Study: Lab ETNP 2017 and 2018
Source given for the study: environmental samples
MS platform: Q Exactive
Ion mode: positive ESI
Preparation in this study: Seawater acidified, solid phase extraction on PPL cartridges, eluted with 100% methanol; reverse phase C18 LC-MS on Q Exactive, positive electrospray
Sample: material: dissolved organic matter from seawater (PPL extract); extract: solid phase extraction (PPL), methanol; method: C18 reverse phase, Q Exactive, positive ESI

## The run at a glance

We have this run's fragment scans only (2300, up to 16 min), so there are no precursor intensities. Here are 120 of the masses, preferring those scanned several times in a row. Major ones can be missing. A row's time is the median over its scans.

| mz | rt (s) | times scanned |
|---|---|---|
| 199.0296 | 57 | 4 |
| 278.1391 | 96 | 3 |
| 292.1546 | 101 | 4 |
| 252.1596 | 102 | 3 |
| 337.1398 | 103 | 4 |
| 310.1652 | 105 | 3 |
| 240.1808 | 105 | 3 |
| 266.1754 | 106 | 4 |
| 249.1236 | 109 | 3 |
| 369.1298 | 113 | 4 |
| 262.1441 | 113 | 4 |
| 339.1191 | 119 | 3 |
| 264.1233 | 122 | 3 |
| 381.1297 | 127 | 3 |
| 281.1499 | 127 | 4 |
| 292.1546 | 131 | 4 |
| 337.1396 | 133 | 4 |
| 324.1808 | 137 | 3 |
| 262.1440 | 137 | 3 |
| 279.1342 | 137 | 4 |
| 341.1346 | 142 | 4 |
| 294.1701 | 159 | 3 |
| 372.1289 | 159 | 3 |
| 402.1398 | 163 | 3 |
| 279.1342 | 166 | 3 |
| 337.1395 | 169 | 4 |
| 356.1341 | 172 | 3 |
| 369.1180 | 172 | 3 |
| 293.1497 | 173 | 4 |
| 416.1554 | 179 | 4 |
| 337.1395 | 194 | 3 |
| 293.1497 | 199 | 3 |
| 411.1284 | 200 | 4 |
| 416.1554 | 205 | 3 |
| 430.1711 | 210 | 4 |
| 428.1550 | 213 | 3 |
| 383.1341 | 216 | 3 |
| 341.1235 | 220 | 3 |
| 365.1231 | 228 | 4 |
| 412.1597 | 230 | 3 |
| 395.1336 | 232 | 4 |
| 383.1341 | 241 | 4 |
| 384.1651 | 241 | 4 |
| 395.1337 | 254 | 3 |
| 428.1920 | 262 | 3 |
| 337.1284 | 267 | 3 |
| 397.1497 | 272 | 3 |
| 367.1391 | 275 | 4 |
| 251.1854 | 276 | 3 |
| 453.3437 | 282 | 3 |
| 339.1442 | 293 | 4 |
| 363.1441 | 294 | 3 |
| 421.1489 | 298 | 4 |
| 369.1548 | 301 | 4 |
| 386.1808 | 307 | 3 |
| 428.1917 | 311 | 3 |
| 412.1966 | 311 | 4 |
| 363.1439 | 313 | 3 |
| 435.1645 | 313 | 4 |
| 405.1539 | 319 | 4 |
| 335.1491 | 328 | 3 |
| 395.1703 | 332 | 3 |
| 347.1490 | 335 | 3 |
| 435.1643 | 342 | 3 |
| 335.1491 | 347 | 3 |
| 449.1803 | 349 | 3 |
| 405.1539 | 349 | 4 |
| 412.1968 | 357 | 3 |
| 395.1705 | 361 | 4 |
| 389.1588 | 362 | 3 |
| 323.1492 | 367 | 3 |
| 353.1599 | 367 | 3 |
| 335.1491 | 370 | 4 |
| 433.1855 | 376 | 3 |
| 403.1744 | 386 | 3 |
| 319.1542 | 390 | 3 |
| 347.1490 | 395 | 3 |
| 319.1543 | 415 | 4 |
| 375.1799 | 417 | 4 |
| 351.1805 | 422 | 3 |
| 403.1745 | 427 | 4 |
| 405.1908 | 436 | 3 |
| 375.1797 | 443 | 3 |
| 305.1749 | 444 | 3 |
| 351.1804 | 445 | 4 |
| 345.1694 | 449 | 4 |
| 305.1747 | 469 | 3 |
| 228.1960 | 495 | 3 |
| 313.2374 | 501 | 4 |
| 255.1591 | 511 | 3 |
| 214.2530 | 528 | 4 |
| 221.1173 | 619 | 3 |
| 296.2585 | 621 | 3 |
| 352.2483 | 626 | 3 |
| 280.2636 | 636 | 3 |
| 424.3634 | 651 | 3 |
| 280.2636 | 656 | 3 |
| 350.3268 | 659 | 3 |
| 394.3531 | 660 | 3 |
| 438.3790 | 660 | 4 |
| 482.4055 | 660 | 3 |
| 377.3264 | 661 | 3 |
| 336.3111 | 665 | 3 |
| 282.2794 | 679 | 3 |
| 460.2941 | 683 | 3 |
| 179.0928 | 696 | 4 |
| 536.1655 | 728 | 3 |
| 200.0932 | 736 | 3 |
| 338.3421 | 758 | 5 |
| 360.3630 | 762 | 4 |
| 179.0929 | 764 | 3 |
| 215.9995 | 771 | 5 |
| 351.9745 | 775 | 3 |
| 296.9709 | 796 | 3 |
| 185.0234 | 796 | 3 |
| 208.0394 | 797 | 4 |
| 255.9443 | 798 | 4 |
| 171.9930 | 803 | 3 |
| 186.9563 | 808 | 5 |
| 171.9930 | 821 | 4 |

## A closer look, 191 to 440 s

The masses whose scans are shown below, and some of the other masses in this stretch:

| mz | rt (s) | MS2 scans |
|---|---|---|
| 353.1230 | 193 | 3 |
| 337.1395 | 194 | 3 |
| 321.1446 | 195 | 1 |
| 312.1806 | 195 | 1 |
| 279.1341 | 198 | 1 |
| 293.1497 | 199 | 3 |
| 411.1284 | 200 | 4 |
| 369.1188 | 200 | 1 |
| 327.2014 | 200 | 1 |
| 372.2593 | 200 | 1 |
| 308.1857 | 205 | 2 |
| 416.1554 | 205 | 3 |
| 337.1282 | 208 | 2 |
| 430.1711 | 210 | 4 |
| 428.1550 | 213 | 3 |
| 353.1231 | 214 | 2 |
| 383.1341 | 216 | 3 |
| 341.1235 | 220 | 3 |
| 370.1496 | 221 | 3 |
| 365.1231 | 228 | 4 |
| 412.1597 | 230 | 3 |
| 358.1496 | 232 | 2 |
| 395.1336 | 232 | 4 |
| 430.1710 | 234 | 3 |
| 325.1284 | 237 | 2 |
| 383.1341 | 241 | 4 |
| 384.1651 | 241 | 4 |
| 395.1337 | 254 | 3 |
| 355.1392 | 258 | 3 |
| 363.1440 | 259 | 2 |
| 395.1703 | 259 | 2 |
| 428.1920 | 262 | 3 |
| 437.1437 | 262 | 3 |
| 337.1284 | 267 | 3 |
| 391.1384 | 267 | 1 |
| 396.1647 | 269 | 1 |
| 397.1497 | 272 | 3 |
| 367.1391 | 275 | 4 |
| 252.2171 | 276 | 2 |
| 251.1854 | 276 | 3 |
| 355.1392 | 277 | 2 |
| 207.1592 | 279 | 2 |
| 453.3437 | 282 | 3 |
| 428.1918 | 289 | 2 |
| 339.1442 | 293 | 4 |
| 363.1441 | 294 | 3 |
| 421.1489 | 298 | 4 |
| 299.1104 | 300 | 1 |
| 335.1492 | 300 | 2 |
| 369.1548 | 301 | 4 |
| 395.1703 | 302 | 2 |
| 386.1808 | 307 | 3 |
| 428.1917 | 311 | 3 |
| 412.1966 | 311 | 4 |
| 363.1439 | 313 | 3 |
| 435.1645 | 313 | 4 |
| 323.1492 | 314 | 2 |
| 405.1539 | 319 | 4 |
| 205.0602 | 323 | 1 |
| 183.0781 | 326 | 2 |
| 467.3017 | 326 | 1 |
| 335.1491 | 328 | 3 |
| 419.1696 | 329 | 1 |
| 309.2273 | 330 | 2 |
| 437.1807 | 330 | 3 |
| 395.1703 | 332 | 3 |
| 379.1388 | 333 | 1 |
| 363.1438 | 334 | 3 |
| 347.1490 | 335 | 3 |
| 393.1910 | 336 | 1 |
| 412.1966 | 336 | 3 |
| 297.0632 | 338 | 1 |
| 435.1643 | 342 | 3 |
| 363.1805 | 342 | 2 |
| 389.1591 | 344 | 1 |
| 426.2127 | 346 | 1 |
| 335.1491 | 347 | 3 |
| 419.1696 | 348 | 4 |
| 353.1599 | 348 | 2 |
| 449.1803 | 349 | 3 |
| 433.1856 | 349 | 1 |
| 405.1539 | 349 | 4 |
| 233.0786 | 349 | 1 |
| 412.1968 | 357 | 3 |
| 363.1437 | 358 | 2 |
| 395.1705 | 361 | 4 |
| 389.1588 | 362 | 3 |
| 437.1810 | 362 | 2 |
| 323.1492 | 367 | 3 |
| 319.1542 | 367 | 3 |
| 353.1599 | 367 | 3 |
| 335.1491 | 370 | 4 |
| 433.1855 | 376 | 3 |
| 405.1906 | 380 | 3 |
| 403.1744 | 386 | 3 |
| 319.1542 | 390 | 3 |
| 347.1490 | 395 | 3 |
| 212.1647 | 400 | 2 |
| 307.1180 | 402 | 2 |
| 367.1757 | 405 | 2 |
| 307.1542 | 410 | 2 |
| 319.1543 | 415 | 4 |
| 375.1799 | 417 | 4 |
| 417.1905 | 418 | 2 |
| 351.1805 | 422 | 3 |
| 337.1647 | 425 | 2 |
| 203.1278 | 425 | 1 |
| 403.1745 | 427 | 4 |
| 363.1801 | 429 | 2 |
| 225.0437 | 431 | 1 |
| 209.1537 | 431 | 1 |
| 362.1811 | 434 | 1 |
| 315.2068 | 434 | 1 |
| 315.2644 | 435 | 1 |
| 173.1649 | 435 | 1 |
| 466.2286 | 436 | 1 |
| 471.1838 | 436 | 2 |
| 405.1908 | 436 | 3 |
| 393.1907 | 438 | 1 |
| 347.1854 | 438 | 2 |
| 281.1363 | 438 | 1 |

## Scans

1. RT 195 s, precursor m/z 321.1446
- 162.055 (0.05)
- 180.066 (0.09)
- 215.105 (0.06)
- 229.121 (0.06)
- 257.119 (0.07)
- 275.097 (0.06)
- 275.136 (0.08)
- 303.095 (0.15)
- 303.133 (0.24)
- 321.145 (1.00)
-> The ion is C16H21N2O5+. This scan alone may not settle the call. Estimated probability 0.91.
Fragment ions: 162.055 C9H8NO2+ | 180.066 C9H10NO3+ | 321.145 C16H21N2O5+ (precursor)
Candidates for C16H20N2O5 [M+H]+, with the chance of each: CC1CCC2C(OC(=O)C23CCN=N3)C2(C)OC(=O)C=CC12O: 0.07 | CC1CCC2C(OC(=O)C23CCN=N3)C(C)(O)C12C=CC(=O)O2: 0.07 | none of these: 0.86

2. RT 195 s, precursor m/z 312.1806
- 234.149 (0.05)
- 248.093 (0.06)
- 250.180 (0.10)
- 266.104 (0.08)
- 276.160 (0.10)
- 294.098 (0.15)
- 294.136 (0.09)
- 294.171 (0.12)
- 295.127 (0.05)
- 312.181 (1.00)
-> Ion formula probably C16H26NO5+. Estimated probability 0.86.
Fragment ions: 234.149 C14H20NO2+ loss of C2H6O3 | 250.180 C15H24NO2+ loss of CH2O3 | 276.160 C16H22NO3+ loss of 2 H2O | 294.171 C16H24NO4+ loss of H2O | 312.181 C16H26NO5+ (precursor)

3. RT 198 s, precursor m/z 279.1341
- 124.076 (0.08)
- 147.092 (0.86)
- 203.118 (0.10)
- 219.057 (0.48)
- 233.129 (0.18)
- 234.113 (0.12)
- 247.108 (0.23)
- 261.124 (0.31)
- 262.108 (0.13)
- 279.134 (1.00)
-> C14H19N2O4+; most likely C14H18N2O4 as [M+H]+. No structure assigned. Estimated probability 0.76.
Fragment ions: 124.076 C7H10NO+ | 147.092 C9H11N2+ | 203.118 C12H15N2O+ loss of C2H4O3 | 233.129 C13H17N2O2+ loss of CH2O2 | 234.113 C13H16NO3+ loss of CH3NO | 247.108 C13H15N2O3+ loss of CH4O | 261.124 C14H17N2O3+ loss of H2O | 262.108 C14H16NO4+ loss of NH3 | 279.134 C14H19N2O4+ (precursor)
Candidates for C14H18N2O4 [M+H]+, with the chance of each: alpha-ribazole, Cc1cc2ncn(C3OC(CO)C(O)C3O)c2cc1C: 0.12 | none of these: 0.88

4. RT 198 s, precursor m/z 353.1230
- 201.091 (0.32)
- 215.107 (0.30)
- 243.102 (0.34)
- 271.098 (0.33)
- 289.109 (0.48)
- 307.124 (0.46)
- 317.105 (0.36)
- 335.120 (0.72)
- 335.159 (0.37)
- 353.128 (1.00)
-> No annotation.

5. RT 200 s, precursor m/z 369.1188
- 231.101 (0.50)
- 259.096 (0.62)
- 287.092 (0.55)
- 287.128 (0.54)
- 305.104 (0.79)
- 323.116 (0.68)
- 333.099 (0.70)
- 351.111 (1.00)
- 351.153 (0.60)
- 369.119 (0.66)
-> Ion formula probably C17H21O9+. Estimated probability 0.68.
Fragment ions: 231.101 C14H15O3+ | 259.096 C15H15O4+ | 287.092 C16H15O5+ | 369.119 C17H21O9+ (precursor)

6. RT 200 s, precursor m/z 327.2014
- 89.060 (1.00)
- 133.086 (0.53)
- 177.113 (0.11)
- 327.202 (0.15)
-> [M+H]+ of C14H30O8; probably heptaethylene glycol, OCCOCCOCCOCCOCCOCCOCCO or a near isomer. Estimated probability 0.70.
Fragment ions: 89.060 C4H9O2+ | 133.086 C6H13O3+ | 177.113 C8H17O4+ | 327.202 C14H31O8+ (precursor)
Candidates for C14H30O8 [M+H]+, with the chance of each: heptaethylene glycol, OCCOCCOCCOCCOCCOCCOCCO: 0.14 | none of these: 0.86

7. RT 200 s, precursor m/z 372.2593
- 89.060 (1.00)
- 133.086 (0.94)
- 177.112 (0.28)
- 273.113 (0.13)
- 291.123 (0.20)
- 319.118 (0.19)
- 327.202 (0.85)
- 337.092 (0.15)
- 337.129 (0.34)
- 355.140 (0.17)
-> C16H38NO8+; most likely C16H34O8 as [M+NH4]+. No structure assigned. This scan alone may not settle the call. Estimated probability 0.84.
Fragment ions: 89.060 C4H9O2+ | 133.086 C6H13O3+ | 177.112 C8H17O4+ | 327.202 C14H31O8+ loss of C2H7N

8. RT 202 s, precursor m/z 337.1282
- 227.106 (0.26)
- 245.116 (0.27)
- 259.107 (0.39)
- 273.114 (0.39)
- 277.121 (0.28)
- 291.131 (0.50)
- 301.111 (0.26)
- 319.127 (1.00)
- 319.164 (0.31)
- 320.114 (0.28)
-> Not annotated.

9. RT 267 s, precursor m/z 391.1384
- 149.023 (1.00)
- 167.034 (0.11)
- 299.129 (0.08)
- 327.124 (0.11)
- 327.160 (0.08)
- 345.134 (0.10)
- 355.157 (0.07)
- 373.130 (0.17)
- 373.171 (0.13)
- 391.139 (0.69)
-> Ion formula probably C20H23O8+. Another ion of the same compound would help confirm this. Estimated probability 0.77.
Fragment ions: 149.023 C8H5O3+ | 167.034 C8H7O4+ | 299.129 C18H19O4+ loss of C2H4O4 | 345.134 C19H21O6+ loss of CH2O2 | 391.139 C20H23O8+ (precursor)

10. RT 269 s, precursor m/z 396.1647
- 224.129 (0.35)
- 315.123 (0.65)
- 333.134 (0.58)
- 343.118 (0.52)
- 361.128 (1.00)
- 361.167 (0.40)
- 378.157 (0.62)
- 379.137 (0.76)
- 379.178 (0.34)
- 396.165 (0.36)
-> The ion is C19H26NO8+. Estimated probability 0.99.
Fragment ions: 224.129 C12H18NO3+ | 315.123 C18H19O5+ | 333.134 C18H21O6+ loss of CH5NO2 | 343.118 C19H19O6+ loss of 2 H2O + NH3 | 361.128 C19H21O7+ loss of H2O + NH3 | 396.165 C19H26NO8+ (precursor)

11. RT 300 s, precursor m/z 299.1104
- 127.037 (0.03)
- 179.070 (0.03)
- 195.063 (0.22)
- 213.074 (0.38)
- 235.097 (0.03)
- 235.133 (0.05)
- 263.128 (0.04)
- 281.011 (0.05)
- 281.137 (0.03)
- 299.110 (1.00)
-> C12H20NaO7+; most likely C12H20O7 as [M+Na]+. No structure assigned. Estimated probability 0.95.
Fragment ions: 127.037 C4H8NaO3+ | 179.070 C10H11O3+ | 195.063 C8H12NaO4+ | 213.074 C8H14NaO5+ loss of C4H6O2 | 299.110 C12H20NaO7+ (precursor)
Candidates for C12H20O7 [M+Na]+, with the chance of each: 3R-[3R-(3R-Hydroxybutyryloxy)-butyryloxy)buteric acid, CC(O)CC(=O)OC(C)CC(=O)OC(C)CC(=O)O: 0.44 | none of these: 0.56

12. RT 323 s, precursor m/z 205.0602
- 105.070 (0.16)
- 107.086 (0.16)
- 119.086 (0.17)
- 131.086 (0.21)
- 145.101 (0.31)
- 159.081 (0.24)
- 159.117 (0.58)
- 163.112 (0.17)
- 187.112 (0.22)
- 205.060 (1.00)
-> The ion is C6H15NaO4P+. Another ion of the same compound would help confirm this. Much of the strong signal is not assigned to this ion.

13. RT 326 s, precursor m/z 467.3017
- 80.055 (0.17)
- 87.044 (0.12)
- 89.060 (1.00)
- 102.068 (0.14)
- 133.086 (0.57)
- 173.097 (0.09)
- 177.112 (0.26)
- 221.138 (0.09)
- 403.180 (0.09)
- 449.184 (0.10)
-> Tentative formulas, best first: C26H43O7+, score 0.11. Fragments with one fitting formula: 133.086 C6H13O3+, 89.060 C4H9O2+, 87.044 C4H7O2+. Possible markers: 133.086 (polyethylene glycol unit), 89.060 (polyethylene glycol unit).

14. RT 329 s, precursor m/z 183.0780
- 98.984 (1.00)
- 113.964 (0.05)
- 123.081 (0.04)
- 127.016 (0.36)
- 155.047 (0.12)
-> Triethyl phosphate, CCOP(=O)(OCC)OCC; C6H15O4P, [M+H]+. No standard was run. Estimated probability 0.91. Likely class: Organic phosphoric acids and derivatives. This scan alone may not settle the call.
Fragment ions: 98.984 H4O4P+ loss of C6H12 | 127.016 C2H8O4P+ loss of C4H8 | 155.047 C4H12O4P+ loss of C2H4
Candidates for C6H15O4P [M+H]+, with the chance of each: Triethyl phosphate, CCOP(=O)(OCC)OCC: 0.91 | none of these: 0.09

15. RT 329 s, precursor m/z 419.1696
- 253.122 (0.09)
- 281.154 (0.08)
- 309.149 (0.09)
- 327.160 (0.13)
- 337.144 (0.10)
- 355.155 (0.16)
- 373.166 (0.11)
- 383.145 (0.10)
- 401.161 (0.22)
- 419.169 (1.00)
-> Likely metal adduct ion. Estimated probability 0.57.

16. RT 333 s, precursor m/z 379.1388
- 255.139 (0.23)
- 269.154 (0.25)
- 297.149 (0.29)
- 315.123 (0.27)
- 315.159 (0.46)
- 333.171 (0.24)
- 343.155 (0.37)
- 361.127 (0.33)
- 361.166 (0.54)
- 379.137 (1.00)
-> Precursor loses H2O to 361.127, CH2O2 + H2O to 315.123.

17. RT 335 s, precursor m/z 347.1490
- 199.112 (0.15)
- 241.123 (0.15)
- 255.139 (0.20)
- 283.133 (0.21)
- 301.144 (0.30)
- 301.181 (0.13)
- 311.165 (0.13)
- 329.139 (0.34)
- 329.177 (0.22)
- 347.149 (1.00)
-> C19H23O6+; most likely C19H22O6 as [M+H]+. No structure assigned. Estimated probability 0.78.
Fragment ions: 199.112 C14H15O+ | 241.123 C16H17O2+ | 255.139 C17H19O2+ loss of C2H4O4 | 283.133 C18H19O3+ loss of CH2O2 + H2O | 301.144 C18H21O4+ loss of CH2O2 | 329.139 C19H21O5+ loss of H2O | 347.149 C19H23O6+ (precursor)
Candidates for C19H22O6 [M+H]+, with the chance of each: Gibberellic acid, C=C1CC23CC1(O)CCC2C12C=CC(O)C(C)(C(=O)O1)C2C3C(=O)O: 0.17 | Ponalactone A, CC(C)C1OC(=O)C=C2C1=CC1OC(=O)C3(C)C(O)C4OC4C2(C)C13: 0.06 | none of these: 0.77

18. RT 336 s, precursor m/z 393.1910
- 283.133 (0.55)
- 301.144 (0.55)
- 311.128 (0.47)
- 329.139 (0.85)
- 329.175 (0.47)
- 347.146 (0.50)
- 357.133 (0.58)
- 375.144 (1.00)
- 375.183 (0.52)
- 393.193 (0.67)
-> C21H29O7+; most likely C21H28O7 as [M+H]+. No structure assigned. Estimated probability 0.88.
Fragment ions: 283.133 C18H19O3+ | 301.144 C18H21O4+ loss of C3H8O3 | 311.128 C19H19O4+ | 329.139 C19H21O5+ | 329.175 C20H25O4+ loss of CH2O2 + H2O | 393.193 C21H29O7+ (precursor)

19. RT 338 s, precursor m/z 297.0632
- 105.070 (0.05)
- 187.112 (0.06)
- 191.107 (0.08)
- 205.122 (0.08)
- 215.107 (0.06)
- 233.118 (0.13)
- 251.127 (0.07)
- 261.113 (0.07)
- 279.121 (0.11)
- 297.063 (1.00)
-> Likely inorganic or metal-containing ion. This scan alone may not settle the call. Estimated probability 0.78.

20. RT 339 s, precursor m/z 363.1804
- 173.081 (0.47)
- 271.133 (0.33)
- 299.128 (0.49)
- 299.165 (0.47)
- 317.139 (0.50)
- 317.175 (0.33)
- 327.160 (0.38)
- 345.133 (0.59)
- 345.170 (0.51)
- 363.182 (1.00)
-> C20H27O6+; most likely C20H26O6 as [M+H]+. No structure assigned. Estimated probability 0.89.
Fragment ions: 173.081 C8H13O4+ | 271.133 C17H19O3+ loss of C3H8O3 | 299.128 C18H19O4+ | 299.165 C19H23O3+ loss of CH2O2 + H2O | 317.139 C18H21O5+ loss of C2H6O | 317.175 C19H25O4+ loss of CH2O2 | 327.160 C20H23O4+ loss of 2 H2O | 345.170 C20H25O5+ loss of H2O | 363.182 C20H27O6+ (precursor)

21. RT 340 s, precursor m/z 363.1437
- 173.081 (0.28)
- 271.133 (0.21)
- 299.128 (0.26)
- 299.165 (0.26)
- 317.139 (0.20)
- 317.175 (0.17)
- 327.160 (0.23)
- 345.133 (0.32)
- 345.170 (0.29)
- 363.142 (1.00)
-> C19H23O7+; most likely C19H22O7 as [M+H]+. No structure assigned. Estimated probability 0.76.
Fragment ions: 173.081 C8H13O4+ | 271.133 C17H19O3+ loss of C2H4O4 | 299.128 C18H19O4+ loss of CH2O2 + H2O | 317.139 C18H21O5+ loss of CH2O2 | 345.133 C19H21O6+ loss of H2O | 363.142 C19H23O7+ (precursor)
Candidates for C19H22O7 [M+H]+, with the chance of each: Nagilactone C, CC(C)c1oc(=O)cc2c1C(O)C1OC(=O)C3(C)C(O)C4OC4C2(C)C13: 0.20 | none of these: 0.80

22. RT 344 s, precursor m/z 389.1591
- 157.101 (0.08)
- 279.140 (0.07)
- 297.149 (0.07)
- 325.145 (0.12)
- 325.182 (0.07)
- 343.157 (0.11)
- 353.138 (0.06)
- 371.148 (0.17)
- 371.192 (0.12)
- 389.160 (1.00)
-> Ion formula probably C21H25O7+. Another ion of the same compound would help confirm this. Estimated probability 0.78.
Fragment ions: 157.101 C12H13+ | 297.149 C19H21O3+ loss of C2H4O4 | 325.145 C20H21O4+ loss of CH2O2 + H2O | 353.138 C21H21O5+ loss of 2 H2O | 389.160 C21H25O7+ (precursor)

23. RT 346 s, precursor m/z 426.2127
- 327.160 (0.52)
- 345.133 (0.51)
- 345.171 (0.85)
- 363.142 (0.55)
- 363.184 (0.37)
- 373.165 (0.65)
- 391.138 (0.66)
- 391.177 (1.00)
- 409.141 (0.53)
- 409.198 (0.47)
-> Ion formula probably C21H32NO8+. Another ion of the same compound would help confirm this. Estimated probability 0.86.
Fragment ions: 327.160 C20H23O4+ | 345.133 C19H21O6+ | 345.171 C20H25O5+ | 373.165 C21H25O6+ loss of 2 H2O + NH3 | 391.177 C21H27O7+ loss of H2O + NH3

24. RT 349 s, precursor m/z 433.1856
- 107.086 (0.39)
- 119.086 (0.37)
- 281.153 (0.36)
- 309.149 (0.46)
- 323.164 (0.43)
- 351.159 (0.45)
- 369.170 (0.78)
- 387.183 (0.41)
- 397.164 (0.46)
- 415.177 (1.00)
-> C23H29O8+; most likely C23H28O8 as [M+H]+. No structure assigned. Estimated probability 0.88.
Fragment ions: 107.086 C8H11+ | 119.086 C9H11+ | 281.153 C19H21O2+ | 309.149 C20H21O3+ | 323.164 C21H23O3+ | 351.159 C22H23O4+ | 369.170 C22H25O5+ loss of CH2O2 + H2O | 397.164 C23H25O6+ loss of 2 H2O

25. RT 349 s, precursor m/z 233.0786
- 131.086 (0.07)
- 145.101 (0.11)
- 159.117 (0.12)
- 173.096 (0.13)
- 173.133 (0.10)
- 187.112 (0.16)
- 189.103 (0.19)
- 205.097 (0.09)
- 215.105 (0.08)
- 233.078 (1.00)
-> Ion formula probably C11H14NaO4+.

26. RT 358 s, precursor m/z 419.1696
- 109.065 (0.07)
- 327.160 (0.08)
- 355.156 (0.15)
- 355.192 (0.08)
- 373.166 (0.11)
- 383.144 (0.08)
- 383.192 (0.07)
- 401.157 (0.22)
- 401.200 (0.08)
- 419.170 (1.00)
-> Ion formula probably C22H27O8+. Estimated probability 0.73.
Fragment ions: 109.065 C7H9O+ | 327.160 C20H23O4+ loss of C2H4O4 | 373.166 C21H25O6+ loss of CH2O2 | 419.170 C22H27O8+ (precursor)

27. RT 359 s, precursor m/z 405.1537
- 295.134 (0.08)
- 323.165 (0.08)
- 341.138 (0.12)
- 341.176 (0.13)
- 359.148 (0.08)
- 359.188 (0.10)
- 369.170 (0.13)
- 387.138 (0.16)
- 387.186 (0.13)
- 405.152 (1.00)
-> Reads as calcium adduct ion (CaC15H29N2O8+). Estimated probability 0.69.

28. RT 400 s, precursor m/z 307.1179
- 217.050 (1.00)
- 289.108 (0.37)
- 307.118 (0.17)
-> C16H19O6+; most likely C16H18O6 as [M+H]+. No structure assigned. Estimated probability 0.94.
Fragment ions: 217.050 C12H9O4+ loss of C4H10O2 | 289.108 C16H17O5+ loss of H2O | 307.118 C16H19O6+ (precursor)

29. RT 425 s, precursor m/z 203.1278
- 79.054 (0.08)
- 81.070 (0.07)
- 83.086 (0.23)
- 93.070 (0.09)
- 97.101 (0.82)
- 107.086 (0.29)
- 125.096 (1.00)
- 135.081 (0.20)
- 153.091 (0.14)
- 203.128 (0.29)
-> [M+H]+ of C10H18O4; a weak lead is COC(=O)CCCCCCCC(=O)O or something close to it. Estimated probability 0.51.
Fragment ions: 79.054 C6H7+ | 81.070 C6H9+ | 83.086 C6H11+ | 93.070 C7H9+ | 97.101 C7H13+ | 107.086 C8H11+ | 125.096 C8H13O+ loss of C2H6O3 | 135.081 C9H11O+ | 153.091 C9H13O2+ | 203.128 C10H19O4+ (precursor)
Candidates for C10H18O4 [M+H]+, with the chance of each: COC(=O)CCCCCCCC(=O)O: 0.38 | Sebacic acid, O=C(O)CCCCCCCCC(=O)O: 0.09 | none of these: 0.53

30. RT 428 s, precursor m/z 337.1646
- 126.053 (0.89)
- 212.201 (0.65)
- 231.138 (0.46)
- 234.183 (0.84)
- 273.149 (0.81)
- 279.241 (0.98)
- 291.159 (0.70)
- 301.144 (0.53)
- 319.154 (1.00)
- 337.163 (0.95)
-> Ion formula probably C18H25O6+. Estimated probability 0.65.
Fragment ions: 231.138 C15H19O2+ | 273.149 C17H21O3+ loss of CH2O2 + H2O | 291.159 C17H23O4+ loss of CH2O2 | 301.144 C18H21O4+ loss of 2 H2O | 319.154 C18H23O5+ loss of H2O | 337.163 C18H25O6+ (precursor)

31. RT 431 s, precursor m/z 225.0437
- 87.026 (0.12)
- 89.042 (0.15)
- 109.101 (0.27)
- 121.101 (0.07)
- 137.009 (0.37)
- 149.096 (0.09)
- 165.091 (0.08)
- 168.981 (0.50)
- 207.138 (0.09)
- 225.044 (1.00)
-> Precursor loses C4H8 to 168.981.

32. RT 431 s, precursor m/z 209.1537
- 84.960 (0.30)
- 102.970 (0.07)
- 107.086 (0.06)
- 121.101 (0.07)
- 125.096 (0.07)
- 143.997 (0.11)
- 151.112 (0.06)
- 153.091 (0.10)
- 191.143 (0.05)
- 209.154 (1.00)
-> The ion is C13H21O2+. This scan alone may not settle the call. Estimated probability 0.98.
Fragment ions: 107.086 C8H11+ | 121.101 C9H13+ loss of C4H8O2 | 125.096 C8H13O+ loss of C5H8O | 151.112 C10H15O+ loss of C3H6O | 153.091 C9H13O2+ loss of C4H8 | 191.143 C13H19O+ loss of H2O | 209.154 C13H21O2+ (precursor)

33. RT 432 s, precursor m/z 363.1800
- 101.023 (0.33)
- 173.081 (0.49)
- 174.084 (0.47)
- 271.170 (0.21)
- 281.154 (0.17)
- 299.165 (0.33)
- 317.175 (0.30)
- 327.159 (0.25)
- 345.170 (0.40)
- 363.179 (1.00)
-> C20H27O6+; most likely C20H26O6 as [M+H]+. No structure assigned. Estimated probability 0.82.
Fragment ions: 101.023 C4H5O3+ | 173.081 C8H13O4+ | 271.170 C18H23O2+ loss of C2H4O4 | 281.154 C19H21O2+ | 299.165 C19H23O3+ loss of CH2O2 + H2O | 317.175 C19H25O4+ loss of CH2O2 | 327.159 C20H23O4+ loss of 2 H2O | 345.170 C20H25O5+ loss of H2O | 363.179 C20H27O6+ (precursor)

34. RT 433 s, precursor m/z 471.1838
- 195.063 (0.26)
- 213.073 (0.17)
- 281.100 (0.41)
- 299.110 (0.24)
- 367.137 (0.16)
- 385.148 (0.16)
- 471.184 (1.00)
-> Tentatively CC(O)CC(=O)OC(C)CC(=O)OC(C)CC(=O)OC(C)CC(=O)OC(C)CC(=O)O (C20H32O11, [M+Na]+). Estimated probability 0.66. Likely class: Carboxylic acids and derivatives.
Fragment ions: 195.063 C8H12NaO4+ | 213.073 C8H14NaO5+ | 281.100 C12H18NaO6+ | 299.110 C12H20NaO7+ | 367.137 C16H24NaO8+ | 385.148 C16H26NaO9+ loss of C4H6O2 | 471.184 C20H32NaO11+ (precursor)
Candidates for C20H32O11 [M+Na]+, with the chance of each: CC(O)CC(=O)OC(C)CC(=O)OC(C)CC(=O)OC(C)CC(=O)OC(C)CC(=O)O: 0.66 | none of these: 0.34

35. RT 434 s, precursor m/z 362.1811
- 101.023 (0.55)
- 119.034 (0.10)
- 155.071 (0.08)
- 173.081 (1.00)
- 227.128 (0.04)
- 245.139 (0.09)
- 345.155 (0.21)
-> The ion is C16H28NO8+. Estimated probability 1.00.
Fragment ions: 101.023 C4H5O3+ | 119.034 C4H7O4+ | 155.071 C8H11O3+ | 173.081 C8H13O4+ | 227.128 C12H19O4+ | 245.139 C12H21O5+ | 345.155 C16H25O8+ loss of NH3

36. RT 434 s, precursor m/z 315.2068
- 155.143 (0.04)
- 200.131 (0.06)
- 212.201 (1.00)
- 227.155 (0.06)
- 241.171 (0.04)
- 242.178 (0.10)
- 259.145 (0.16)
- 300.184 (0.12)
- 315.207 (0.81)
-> The ion is C19H27N2O2+. This scan alone may not settle the call.

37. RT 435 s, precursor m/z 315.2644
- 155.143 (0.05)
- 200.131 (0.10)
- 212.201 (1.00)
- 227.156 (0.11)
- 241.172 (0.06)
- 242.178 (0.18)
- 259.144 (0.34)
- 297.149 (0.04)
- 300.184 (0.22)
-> The ion is C17H35N2O3+. Estimated probability 0.99.
Fragment ions: 155.143 C10H19O+ | 212.201 C13H26NO+
Candidates for C17H34N2O3 [M+H]+, with the chance of each: 2-[3-(decanoylamino)propyl-dimethylazaniumyl]acetate, CCCCCCCCCC(=O)NCCC[N+](C)(C)CC(=O)[O-]: 0.49 | none of these: 0.51

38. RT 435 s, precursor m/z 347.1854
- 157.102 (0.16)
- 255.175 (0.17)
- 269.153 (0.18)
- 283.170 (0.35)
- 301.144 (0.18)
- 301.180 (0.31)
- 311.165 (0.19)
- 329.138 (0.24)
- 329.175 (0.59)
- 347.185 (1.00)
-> The ion is C20H27O5+. Estimated probability 1.00.
Fragment ions: 157.102 C12H13+ | 255.175 C18H23O+ loss of C2H4O4 | 269.153 C18H21O2+ loss of C2H6O3 | 283.170 C19H23O2+ loss of CH2O2 + H2O | 301.144 C18H21O4+ loss of C2H6O | 301.180 C19H25O3+ loss of CH2O2 | 311.165 C20H23O3+ loss of 2 H2O | 329.175 C20H25O4+ loss of H2O | 347.185 C20H27O5+ (precursor)

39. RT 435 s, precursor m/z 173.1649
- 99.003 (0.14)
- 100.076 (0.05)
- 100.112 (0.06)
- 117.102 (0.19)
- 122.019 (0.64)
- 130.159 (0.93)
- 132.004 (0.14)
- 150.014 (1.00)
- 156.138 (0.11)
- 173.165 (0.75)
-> C9H21N2O+; most likely C9H20N2O as [M+H]+. No structure assigned.

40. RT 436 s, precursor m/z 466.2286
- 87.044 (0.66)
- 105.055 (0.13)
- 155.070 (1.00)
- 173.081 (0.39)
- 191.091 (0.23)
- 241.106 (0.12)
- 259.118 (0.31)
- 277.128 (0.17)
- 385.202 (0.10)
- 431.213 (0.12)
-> Comes out with scan 34, and together they fit one molecule, C20H32O11, as [M+Na]+ there and [M+NH4]+ here. [M+NH4]+ of C20H32O11, probably CC(O)CC(=O)OC(C)CC(=O)OC(C)CC(=O)OC(C)CC(=O)OC(C)CC(=O)O. Estimated probability 0.71. Likely class: Carboxylic acids and derivatives.
Fragment ions: 87.044 C4H7O2+ | 105.055 C4H9O3+ | 155.070 C8H11O3+ | 173.081 C8H13O4+ | 191.091 C8H15O5+ | 241.106 C12H17O5+ | 259.118 C12H19O6+ | 277.128 C12H21O7+
Candidates for C20H32O11 [M+NH4]+, with the chance of each: CC(O)CC(=O)OC(C)CC(=O)OC(C)CC(=O)OC(C)CC(=O)OC(C)CC(=O)O: 0.71 | none of these: 0.29

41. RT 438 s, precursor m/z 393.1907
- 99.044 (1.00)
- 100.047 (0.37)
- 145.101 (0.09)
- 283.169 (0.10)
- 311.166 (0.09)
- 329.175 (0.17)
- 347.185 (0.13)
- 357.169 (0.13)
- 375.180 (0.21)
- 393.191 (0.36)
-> C21H29O7+; most likely C21H28O7 as [M+H]+. No structure assigned. Estimated probability 0.91.
Fragment ions: 99.044 C5H7O2+ | 145.101 C11H13+ | 283.169 C19H23O2+ | 329.175 C20H25O4+ loss of CH2O2 + H2O | 347.185 C20H27O5+ loss of CH2O2 | 357.169 C21H25O5+ loss of 2 H2O | 375.180 C21H27O6+ loss of H2O | 393.191 C21H29O7+ (precursor)

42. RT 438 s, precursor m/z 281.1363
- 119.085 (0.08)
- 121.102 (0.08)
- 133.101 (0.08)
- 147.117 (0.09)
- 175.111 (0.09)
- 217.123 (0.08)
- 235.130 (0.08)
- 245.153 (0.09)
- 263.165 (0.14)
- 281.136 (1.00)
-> The ion is C13H22NaO5+. Another ion of the same compound would help confirm this. Estimated probability 0.97.
Fragment ions: 119.085 C9H11+ | 121.102 C9H13+ | 133.101 C10H13+ | 147.117 C11H15+ | 175.111 C12H15O+ | 235.130 C12H20NaO3+ loss of CH2O2 | 281.136 C13H22NaO5+ (precursor)

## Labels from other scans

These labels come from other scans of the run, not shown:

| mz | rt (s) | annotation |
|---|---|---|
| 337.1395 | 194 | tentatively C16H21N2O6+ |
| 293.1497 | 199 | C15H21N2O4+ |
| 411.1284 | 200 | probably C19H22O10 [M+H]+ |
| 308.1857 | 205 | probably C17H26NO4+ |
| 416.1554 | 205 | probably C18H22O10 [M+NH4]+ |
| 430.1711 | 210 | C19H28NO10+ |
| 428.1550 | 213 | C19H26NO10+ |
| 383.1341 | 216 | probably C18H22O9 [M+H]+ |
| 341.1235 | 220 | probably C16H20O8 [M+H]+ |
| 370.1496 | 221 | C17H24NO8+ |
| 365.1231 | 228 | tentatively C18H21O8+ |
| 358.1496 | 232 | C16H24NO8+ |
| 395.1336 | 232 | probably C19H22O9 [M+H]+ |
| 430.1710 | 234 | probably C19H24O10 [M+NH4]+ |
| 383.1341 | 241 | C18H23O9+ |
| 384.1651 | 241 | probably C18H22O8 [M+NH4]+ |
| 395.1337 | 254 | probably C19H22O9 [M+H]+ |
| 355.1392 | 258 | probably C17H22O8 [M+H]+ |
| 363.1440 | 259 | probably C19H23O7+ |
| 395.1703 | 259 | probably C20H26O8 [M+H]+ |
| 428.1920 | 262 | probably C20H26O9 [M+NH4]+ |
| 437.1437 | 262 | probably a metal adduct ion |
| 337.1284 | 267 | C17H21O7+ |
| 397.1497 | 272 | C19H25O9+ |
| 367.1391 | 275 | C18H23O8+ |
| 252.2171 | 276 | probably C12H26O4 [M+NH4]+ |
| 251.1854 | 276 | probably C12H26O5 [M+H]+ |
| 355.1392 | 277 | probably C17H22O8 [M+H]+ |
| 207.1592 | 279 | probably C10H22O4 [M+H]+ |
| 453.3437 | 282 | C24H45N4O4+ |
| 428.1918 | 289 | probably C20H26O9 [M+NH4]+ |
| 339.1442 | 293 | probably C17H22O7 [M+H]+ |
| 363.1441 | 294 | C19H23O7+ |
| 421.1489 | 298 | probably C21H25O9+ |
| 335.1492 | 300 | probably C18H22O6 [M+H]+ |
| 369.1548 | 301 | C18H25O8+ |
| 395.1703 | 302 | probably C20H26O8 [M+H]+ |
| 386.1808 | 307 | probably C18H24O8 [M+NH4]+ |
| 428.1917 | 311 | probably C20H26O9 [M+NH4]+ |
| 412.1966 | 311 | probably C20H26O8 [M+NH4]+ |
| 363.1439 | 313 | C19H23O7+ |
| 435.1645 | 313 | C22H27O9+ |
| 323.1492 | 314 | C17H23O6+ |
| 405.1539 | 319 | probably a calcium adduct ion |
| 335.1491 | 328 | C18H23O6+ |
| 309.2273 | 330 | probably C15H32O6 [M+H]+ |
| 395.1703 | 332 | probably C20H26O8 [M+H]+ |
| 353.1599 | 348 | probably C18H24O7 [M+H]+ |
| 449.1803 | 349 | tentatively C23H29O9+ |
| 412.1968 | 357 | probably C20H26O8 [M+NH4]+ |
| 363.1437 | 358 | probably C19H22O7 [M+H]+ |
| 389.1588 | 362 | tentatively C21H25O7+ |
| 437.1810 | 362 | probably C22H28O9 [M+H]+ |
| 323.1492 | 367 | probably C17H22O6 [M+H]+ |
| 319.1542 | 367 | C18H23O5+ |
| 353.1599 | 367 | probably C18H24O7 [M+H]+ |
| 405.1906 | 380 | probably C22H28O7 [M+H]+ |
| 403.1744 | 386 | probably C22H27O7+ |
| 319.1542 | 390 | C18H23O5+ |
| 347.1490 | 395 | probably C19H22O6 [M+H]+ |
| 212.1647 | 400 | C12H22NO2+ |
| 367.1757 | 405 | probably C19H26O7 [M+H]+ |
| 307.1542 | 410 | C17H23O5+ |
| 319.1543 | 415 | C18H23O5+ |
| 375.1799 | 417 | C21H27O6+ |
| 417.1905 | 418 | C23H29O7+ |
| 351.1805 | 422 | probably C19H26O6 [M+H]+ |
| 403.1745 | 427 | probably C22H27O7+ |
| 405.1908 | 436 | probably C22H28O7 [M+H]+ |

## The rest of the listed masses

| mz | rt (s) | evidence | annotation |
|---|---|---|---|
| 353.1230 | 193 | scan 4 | unassigned |
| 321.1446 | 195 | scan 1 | probably C16H21N2O5+ |
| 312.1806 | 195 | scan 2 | tentatively C16H26NO5+ |
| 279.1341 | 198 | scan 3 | probably C14H18N2O4 [M+H]+ |
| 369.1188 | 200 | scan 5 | tentatively C17H21O9+ |
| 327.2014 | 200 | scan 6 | likely heptaethylene glycol or an isomer, C14H30O8 [M+H]+, usually a lab contaminant |
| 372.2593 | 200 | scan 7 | probably C16H34O8 [M+NH4]+ |
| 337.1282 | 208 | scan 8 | unassigned |
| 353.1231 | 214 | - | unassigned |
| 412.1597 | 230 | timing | probably [M+NH4]+ of the molecule that gives 395.1336 (C19H22O9) |
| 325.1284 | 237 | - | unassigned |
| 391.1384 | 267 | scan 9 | tentatively C20H23O8+ |
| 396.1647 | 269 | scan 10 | C19H26NO8+ |
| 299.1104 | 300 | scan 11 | probably C12H20O7 [M+Na]+ |
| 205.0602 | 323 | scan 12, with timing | probably [M+Na]+ of the molecule that gives 183.0781 (likely Triethyl phosphate), usually a lab contaminant |
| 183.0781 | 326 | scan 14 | likely Triethyl phosphate, C6H15O4P [M+H]+, usually a lab contaminant |
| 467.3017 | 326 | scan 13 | unassigned |
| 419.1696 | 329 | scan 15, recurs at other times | probably a metal adduct ion (perhaps background, or a peak's tail) |
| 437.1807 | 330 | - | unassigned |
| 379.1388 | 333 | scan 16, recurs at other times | unassigned (perhaps background, or a peak's tail) |
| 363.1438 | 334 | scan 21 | probably C19H22O7 [M+H]+ |
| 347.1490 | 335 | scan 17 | probably C19H22O6 [M+H]+ |
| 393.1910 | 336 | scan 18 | probably C21H28O7 [M+H]+ |
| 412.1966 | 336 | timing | probably [M+NH4]+ of the molecule that gives 395.1703 (C20H26O8) |
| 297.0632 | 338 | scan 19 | probably an inorganic or metal-containing ion |
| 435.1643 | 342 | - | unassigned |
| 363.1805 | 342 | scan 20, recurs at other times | probably C20H26O6 [M+H]+ (perhaps background, or a peak's tail) |
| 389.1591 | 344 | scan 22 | tentatively C21H25O7+ |
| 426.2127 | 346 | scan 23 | tentatively C21H32NO8+ |
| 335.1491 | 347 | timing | probably [M+H-H2O]+ of the molecule that gives 353.1599 (C18H24O7) |
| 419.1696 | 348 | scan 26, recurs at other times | tentatively C22H27O8+ (perhaps background, or a peak's tail) |
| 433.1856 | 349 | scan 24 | probably C23H28O8 [M+H]+ |
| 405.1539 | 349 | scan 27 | probably a calcium adduct ion |
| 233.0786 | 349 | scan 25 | tentatively C11H14NaO4+ |
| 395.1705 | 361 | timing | probably [M+H]+ of the molecule that gives 412.1968 (C20H26O8) |
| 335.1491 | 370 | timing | probably [M+H-H2O]+ of the molecule that gives 353.1599 (C18H24O7) |
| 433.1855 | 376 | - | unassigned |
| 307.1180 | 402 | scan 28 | probably C16H18O6 [M+H]+ |
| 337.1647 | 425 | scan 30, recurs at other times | tentatively C18H25O6+ (perhaps background, or a peak's tail) |
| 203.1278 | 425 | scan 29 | tentatively COC(=O)CCCCCCCC(=O)O or an isomer, C10H18O4 [M+H]+ |
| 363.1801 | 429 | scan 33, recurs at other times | probably C20H26O6 [M+H]+ (perhaps background, or a peak's tail) |
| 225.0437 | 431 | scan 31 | unassigned |
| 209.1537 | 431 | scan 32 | probably C13H21O2+ |
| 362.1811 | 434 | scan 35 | C16H28NO8+ |
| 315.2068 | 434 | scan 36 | probably C19H27N2O2+ |
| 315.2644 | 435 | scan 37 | C17H35N2O3+ |
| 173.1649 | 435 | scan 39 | probably C9H20N2O [M+H]+ |
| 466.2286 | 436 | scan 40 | likely CC(O)CC(=O)OC(C)CC(=O)OC(C)CC(=O)OC(C)CC(=O)OC(C)CC(=O)O, C20H32O11 [M+NH4]+ |
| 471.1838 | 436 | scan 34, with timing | probably [M+Na]+ of the molecule that gives 466.2286 (C20H32O11) |
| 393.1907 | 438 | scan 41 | probably C21H28O7 [M+H]+ |
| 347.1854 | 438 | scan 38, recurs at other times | C20H27O5+ (perhaps background, or a peak's tail) |
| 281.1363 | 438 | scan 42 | probably C13H22NaO5+ |

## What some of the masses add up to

- At 232 s, 2 masses probably come from one molecule, C19H22O9: 395.1336 [M+H]+ and 412.1597 [M+NH4]+.
- At 326 s, 2 masses probably come from one molecule, likely Triethyl phosphate (C6H15O4P), usually a lab contaminant: 183.0781 [M+H]+ and 205.0602 [M+Na]+.
- At 332 s, 2 masses probably come from one molecule, C20H26O8: 395.1703 [M+H]+ and 412.1966 [M+NH4]+.
- At 348 s, 2 masses probably come from one molecule, C18H24O7: 353.1599 [M+H]+ and 335.1491 [M+H-H2O]+.
- At 357 s, 2 masses probably come from one molecule, C20H26O8: 412.1968 [M+NH4]+ and 395.1705 [M+H]+.
- At 367 s, 2 masses probably come from one molecule, C18H24O7: 353.1599 [M+H]+ and 335.1491 [M+H-H2O]+.
- At 436 s, 2 masses probably come from one molecule, likely CC(O)CC(=O)OC(C)CC(=O)OC(C)CC(=O)OC(C)CC(=O)OC(C)CC(=O)O (C20H32O11): 466.2286 [M+NH4]+ and 471.1838 [M+Na]+.